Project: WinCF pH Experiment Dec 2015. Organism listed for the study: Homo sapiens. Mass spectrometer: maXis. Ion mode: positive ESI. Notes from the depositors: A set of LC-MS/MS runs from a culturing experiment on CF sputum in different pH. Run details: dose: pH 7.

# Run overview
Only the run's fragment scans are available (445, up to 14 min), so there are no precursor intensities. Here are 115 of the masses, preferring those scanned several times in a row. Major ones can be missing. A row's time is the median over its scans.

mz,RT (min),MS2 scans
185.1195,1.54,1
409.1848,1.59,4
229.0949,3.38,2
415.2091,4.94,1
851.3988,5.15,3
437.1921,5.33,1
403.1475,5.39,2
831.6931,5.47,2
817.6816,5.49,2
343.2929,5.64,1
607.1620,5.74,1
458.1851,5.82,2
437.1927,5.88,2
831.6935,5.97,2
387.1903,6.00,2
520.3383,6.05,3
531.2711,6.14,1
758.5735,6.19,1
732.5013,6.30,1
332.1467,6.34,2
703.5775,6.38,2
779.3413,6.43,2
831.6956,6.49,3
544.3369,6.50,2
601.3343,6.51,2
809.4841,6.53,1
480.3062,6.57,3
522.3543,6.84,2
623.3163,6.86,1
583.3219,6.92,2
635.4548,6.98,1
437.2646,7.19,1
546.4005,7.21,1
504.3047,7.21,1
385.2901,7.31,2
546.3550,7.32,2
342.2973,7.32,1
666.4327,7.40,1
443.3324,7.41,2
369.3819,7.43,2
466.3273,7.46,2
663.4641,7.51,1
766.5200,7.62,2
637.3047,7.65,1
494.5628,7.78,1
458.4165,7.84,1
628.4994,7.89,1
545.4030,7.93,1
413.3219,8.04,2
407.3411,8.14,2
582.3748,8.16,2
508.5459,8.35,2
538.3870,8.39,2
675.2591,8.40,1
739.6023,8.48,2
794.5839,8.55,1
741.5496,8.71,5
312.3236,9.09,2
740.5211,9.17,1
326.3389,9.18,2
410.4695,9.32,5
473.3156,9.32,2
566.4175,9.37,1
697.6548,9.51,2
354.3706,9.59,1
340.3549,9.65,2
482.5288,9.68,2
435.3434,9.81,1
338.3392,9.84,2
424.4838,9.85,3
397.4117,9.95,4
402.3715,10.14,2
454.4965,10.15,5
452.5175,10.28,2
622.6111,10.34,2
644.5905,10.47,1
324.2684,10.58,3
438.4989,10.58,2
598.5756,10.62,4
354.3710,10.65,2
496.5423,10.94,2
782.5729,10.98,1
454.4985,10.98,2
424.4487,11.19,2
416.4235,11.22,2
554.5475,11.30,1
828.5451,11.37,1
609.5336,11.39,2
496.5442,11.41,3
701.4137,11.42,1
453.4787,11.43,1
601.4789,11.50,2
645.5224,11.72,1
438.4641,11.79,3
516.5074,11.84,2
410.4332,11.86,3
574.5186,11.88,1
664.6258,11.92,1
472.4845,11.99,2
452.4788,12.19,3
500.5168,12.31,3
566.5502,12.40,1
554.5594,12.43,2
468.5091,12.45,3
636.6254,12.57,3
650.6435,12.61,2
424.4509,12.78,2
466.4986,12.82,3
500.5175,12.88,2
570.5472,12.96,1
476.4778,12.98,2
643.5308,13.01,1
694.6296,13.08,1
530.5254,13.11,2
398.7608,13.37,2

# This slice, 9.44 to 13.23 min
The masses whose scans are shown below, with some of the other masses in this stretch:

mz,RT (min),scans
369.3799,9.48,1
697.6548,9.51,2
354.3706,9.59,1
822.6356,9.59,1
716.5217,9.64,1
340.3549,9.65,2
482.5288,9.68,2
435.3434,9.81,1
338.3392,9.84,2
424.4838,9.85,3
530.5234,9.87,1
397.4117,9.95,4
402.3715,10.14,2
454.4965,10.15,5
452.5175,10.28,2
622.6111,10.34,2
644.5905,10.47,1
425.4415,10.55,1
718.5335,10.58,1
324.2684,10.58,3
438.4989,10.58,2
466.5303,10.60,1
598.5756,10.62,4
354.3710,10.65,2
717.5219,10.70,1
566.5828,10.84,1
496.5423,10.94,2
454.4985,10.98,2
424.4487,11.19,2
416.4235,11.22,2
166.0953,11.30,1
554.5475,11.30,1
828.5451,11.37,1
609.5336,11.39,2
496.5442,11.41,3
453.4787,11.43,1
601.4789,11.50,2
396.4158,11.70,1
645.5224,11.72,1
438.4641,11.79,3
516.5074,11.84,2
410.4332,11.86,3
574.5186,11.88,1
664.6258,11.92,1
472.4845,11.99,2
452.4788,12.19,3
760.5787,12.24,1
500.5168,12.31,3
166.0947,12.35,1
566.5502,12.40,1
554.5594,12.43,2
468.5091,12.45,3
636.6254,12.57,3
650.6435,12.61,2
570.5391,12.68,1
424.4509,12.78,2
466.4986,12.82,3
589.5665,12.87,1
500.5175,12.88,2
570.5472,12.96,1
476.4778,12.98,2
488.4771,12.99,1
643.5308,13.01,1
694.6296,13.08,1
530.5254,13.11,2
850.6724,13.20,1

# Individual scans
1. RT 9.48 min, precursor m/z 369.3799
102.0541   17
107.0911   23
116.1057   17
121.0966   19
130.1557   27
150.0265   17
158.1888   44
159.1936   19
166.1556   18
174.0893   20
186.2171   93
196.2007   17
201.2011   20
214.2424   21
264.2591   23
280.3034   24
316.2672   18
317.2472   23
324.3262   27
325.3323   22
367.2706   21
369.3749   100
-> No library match. No formula scored well. Low-mass fragments fit 158.1888 C10H24N+, 102.0541 C4H8NO2+.

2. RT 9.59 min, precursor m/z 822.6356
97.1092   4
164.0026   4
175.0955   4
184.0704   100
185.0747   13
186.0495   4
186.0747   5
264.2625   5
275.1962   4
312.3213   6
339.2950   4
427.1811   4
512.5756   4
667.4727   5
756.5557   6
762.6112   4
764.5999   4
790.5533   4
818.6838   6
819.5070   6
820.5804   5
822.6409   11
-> Tentative composition C48H89NO7P+.

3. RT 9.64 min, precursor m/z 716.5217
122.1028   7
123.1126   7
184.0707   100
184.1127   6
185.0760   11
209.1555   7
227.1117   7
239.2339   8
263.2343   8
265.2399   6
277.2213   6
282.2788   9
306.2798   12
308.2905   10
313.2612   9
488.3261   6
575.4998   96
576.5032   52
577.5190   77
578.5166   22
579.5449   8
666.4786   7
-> Composition C39H75NO8P+; not identified further. Confidence 0.92. Likely class: Glycerophospholipids.
Peak assignments:
- 184.1127 C13H14N+
- 263.2343 C18H31O+
- 282.2788 C18H36NO+
- 306.2798 C20H36NO+
- 575.4998 C37H67O4+
- 577.5190 C37H69O4+
- 666.4786 C38H69NO6P+

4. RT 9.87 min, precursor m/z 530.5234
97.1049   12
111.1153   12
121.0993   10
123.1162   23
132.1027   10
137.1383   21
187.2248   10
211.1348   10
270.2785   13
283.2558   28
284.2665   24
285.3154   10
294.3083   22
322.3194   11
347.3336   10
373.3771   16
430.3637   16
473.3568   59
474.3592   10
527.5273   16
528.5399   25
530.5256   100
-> Tentative composition C36H68NO+. A better scan would help confirm this. Some main peaks are unassigned, so the spectrum may be mixed.

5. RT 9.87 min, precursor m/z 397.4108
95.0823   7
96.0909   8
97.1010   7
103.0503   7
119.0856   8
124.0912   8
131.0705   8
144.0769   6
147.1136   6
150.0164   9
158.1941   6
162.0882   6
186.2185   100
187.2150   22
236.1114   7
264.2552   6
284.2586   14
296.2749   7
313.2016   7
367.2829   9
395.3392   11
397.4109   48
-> Tentative composition C25H53N2O+. A better scan would help confirm this. Some main peaks are unassigned, so the spectrum may be mixed.

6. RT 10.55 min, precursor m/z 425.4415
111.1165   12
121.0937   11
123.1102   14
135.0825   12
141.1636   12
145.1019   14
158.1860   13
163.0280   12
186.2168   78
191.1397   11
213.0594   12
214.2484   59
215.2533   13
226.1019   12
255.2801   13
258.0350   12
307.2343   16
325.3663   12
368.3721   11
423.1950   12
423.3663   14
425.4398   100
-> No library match. No formula scored well. Low-mass fragments fit 141.1636 C10H21+, 111.1165 C8H15+.

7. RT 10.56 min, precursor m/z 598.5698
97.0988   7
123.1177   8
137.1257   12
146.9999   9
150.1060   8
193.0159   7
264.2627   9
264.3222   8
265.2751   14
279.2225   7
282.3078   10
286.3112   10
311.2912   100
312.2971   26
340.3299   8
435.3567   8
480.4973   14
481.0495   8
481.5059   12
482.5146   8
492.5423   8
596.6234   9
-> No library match. Tentative formulas, best first: C37H76NO4+ 0.09.

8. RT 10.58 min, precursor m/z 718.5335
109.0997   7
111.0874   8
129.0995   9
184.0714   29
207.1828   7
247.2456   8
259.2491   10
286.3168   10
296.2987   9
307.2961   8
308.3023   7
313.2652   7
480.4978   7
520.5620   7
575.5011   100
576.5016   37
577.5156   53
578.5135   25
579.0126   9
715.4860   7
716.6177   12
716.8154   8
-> Composition C39H77NO8P+; not identified further. Confidence 0.92.
Peak assignments:
- 109.0997 C8H13+
- 575.5011 C37H67O4+
- 577.5156 C37H69O4+
- 578.5135 C36H68NO4+

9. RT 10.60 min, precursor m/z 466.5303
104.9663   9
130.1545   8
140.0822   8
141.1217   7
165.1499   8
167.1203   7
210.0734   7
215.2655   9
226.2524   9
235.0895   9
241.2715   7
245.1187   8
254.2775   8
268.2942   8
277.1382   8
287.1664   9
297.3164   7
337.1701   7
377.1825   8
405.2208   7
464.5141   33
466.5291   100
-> Tentative composition C32H68N+. A better scan would help confirm this.

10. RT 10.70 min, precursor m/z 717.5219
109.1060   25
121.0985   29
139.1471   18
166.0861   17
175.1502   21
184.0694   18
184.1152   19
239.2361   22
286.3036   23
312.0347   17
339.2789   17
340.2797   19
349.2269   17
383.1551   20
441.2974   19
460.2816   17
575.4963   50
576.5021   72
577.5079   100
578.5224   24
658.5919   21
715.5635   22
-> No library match. No formula scored well. Precursor loses C2H8NO4P to 576.5021. Low-mass fragments fit 139.1471 C10H19+.

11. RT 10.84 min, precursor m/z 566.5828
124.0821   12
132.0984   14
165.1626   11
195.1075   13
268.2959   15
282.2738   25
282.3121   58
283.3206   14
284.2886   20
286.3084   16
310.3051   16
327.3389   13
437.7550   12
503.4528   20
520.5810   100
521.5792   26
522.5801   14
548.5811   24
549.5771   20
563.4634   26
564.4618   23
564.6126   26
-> Composition C37H76NO2+; not identified further. Some main peaks are unassigned, so the spectrum may be mixed.

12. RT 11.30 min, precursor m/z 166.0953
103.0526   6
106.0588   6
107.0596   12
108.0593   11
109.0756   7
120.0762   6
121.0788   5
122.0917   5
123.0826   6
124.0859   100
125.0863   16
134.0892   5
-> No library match. No formula scored well. Precursor loses C2H2O to 124.0859. Low-mass fragments fit 124.0859 C6H10N3+, 109.0756 C6H9N2+, 107.0596 C6H7N2+.

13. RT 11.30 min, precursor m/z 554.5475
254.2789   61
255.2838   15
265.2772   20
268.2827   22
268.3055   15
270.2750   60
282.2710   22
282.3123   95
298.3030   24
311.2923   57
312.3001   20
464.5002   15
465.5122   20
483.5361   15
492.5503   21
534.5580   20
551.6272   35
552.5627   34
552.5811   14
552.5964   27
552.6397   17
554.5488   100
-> Tentative composition C35H72NO3+. Some main peaks are unassigned, so the spectrum may be mixed.

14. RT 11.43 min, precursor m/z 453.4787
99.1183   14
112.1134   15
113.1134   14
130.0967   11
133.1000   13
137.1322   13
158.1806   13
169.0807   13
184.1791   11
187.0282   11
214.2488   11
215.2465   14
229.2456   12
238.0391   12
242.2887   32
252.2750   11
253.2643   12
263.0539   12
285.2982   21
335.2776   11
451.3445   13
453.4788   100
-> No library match. No formula scored well. Low-mass fragments fit 137.1322 C10H17+.

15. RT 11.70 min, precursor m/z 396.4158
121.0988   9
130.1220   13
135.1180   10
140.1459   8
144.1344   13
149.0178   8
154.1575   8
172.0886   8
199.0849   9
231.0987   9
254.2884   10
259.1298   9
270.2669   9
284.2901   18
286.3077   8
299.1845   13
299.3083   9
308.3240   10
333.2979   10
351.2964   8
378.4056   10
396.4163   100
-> Tentative composition C26H54NO+. A better scan would help confirm this.

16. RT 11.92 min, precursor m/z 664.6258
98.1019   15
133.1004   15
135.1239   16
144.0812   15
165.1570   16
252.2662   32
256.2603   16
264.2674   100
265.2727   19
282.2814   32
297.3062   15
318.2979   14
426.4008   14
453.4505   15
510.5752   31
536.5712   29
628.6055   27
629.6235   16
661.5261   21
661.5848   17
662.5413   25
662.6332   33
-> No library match. No formula scored well. Precursor loses 2 H2O to 628.6055. Low-mass fragments fit 144.0812 C10H10N+, 133.1004 C10H13+.

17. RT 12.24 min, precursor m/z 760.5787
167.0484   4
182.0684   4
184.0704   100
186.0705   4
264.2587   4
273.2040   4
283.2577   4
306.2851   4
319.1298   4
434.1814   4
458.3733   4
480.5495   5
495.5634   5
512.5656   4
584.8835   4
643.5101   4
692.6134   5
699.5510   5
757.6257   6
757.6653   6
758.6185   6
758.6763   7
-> Composition C42H83NO8P+; not identified further.

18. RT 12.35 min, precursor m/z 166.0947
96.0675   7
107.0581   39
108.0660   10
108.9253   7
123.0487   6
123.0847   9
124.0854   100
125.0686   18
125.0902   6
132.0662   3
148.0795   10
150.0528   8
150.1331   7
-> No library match. No formula scored well. Precursor loses C2H2O to 124.0854. Low-mass fragments fit 108.0660 C3H10NO3+.

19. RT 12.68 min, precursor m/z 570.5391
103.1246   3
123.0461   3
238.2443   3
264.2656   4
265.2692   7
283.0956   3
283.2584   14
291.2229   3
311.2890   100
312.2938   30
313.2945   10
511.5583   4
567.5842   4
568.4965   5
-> Tentative composition C35H72NO4+. A better scan would help confirm this. Some main peaks are unassigned, so the spectrum may be mixed.

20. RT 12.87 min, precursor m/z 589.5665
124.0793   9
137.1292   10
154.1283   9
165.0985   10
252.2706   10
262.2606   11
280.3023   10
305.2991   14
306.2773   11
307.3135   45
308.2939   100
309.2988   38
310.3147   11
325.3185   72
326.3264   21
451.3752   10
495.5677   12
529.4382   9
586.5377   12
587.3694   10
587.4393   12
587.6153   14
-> Tentatively Ethylene dioleamide, CCCCCCCCC=CCCCCCCCC(=O)NCCNC(=O)CCCCCCCC=CCCCCCCCC or a related isomer (C38H72N2O2, [M+H]+). Confidence 0.60.
Candidates for C38H72N2O2 [M+H]+, with the chance of each:
- 0.34 Ethylene dioleamide, CCCCCCCCC=CCCCCCCCC(=O)NCCNC(=O)CCCCCCCC=CCCCCCCCC
- 0.12 N-[2-[[(E)-octadec-9-enoyl]amino]ethyl]octadec-8-enamide, CCCCCCCCC=CCCCCCCCC(=O)NCCNC(=O)CCCCCCC=CCCCCCCCCC
- 0.06 N-[2-[[(E)-octadec-6-enoyl]amino]ethyl]octadec-6-enamide, CCCCCCCCCCCC=CCCCCC(=O)NCCNC(=O)CCCCC=CCCCCCCCCCCC
- 0.06 N-[2-[[(E)-octadec-11-enoyl]amino]ethyl]octadec-11-enamide, CCCCCCC=CCCCCCCCCCC(=O)NCCNC(=O)CCCCCCCCCC=CCCCCCC
- 0.42 none of these
Peak assignments:
- 306.2773 C20H36NO+
- 308.2939 C20H38NO+
- 325.3185 C20H41N2O+

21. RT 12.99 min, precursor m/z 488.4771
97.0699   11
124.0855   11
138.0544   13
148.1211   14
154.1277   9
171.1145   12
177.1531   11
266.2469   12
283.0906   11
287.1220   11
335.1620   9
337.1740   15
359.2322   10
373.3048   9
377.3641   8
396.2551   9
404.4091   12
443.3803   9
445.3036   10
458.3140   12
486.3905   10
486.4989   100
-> Tentative composition C31H63NNaO+. This ion alone may not settle the call. Some main peaks are unassigned, so the spectrum may be mixed.

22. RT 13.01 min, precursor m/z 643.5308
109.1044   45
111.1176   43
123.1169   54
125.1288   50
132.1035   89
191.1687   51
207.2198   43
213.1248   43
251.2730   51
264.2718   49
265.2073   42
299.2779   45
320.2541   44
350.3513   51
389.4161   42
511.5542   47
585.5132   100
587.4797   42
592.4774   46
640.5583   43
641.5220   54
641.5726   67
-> Tentative composition C41H71O5+. A better scan would help confirm this. Some main peaks are unassigned, so the spectrum may be mixed.

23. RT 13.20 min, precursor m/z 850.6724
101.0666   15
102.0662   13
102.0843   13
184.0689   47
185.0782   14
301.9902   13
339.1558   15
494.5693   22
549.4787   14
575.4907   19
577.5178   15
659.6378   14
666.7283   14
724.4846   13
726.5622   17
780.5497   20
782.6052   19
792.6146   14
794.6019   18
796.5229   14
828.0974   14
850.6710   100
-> Composition C48H93NNaO9+; not identified further. This ion alone may not settle the call.

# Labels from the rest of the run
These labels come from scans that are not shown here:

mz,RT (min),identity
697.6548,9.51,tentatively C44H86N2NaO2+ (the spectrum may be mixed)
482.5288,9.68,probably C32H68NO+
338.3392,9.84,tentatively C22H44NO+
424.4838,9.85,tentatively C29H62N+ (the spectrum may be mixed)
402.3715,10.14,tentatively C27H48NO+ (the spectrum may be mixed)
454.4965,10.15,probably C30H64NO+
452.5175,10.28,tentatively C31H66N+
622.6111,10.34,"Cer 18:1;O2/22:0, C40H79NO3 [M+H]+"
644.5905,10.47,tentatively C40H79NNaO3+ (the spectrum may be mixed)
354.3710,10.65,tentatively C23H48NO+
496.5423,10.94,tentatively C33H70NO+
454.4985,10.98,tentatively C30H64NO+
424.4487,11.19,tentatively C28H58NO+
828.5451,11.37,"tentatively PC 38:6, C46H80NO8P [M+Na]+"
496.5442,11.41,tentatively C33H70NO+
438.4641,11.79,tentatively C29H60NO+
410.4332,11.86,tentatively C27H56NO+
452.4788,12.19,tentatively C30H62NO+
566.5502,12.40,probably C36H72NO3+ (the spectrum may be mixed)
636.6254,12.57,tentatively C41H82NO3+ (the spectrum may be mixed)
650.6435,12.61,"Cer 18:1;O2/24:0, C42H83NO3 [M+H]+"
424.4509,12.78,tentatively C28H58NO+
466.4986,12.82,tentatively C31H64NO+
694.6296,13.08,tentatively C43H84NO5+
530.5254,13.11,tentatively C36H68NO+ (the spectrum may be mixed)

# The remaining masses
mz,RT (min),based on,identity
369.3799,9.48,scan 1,unknown
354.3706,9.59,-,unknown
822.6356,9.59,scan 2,tentatively C48H89NO7P+
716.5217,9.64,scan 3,C39H75NO8P+
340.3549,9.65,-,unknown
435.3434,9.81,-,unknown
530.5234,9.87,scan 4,tentatively C36H68NO+ (the spectrum may be mixed)
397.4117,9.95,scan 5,tentatively C25H53N2O+ (the spectrum may be mixed)
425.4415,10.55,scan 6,unknown
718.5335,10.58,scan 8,C39H77NO8P+
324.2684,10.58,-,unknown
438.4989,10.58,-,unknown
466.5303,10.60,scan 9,tentatively C32H68N+
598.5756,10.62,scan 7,unknown
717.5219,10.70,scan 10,unknown
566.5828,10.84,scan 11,probably C37H76NO2+ (the spectrum may be mixed)
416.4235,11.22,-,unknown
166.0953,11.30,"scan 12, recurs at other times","unknown (perhaps background, or a peak's tail)"
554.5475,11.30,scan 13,tentatively C35H72NO3+ (the spectrum may be mixed)
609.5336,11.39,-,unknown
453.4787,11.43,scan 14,unknown
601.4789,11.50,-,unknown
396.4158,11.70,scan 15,tentatively C26H54NO+
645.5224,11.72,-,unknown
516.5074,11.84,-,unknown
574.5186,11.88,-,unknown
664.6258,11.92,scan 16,unknown
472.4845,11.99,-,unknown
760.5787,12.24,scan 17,probably C42H83NO8P+
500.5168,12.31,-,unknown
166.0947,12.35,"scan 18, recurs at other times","unknown (perhaps background, or a peak's tail)"
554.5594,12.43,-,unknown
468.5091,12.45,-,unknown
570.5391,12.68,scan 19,tentatively C35H72NO4+ (the spectrum may be mixed)
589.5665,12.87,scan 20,"tentatively Ethylene dioleamide or an isomer, C38H72N2O2 [M+H]+, usually a lab contaminant"
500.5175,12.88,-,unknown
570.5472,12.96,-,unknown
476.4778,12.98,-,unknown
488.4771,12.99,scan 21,tentatively C31H63NNaO+ (the spectrum may be mixed)
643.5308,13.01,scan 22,tentatively C41H71O5+ (the spectrum may be mixed)
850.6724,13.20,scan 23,probably C48H93NNaO9+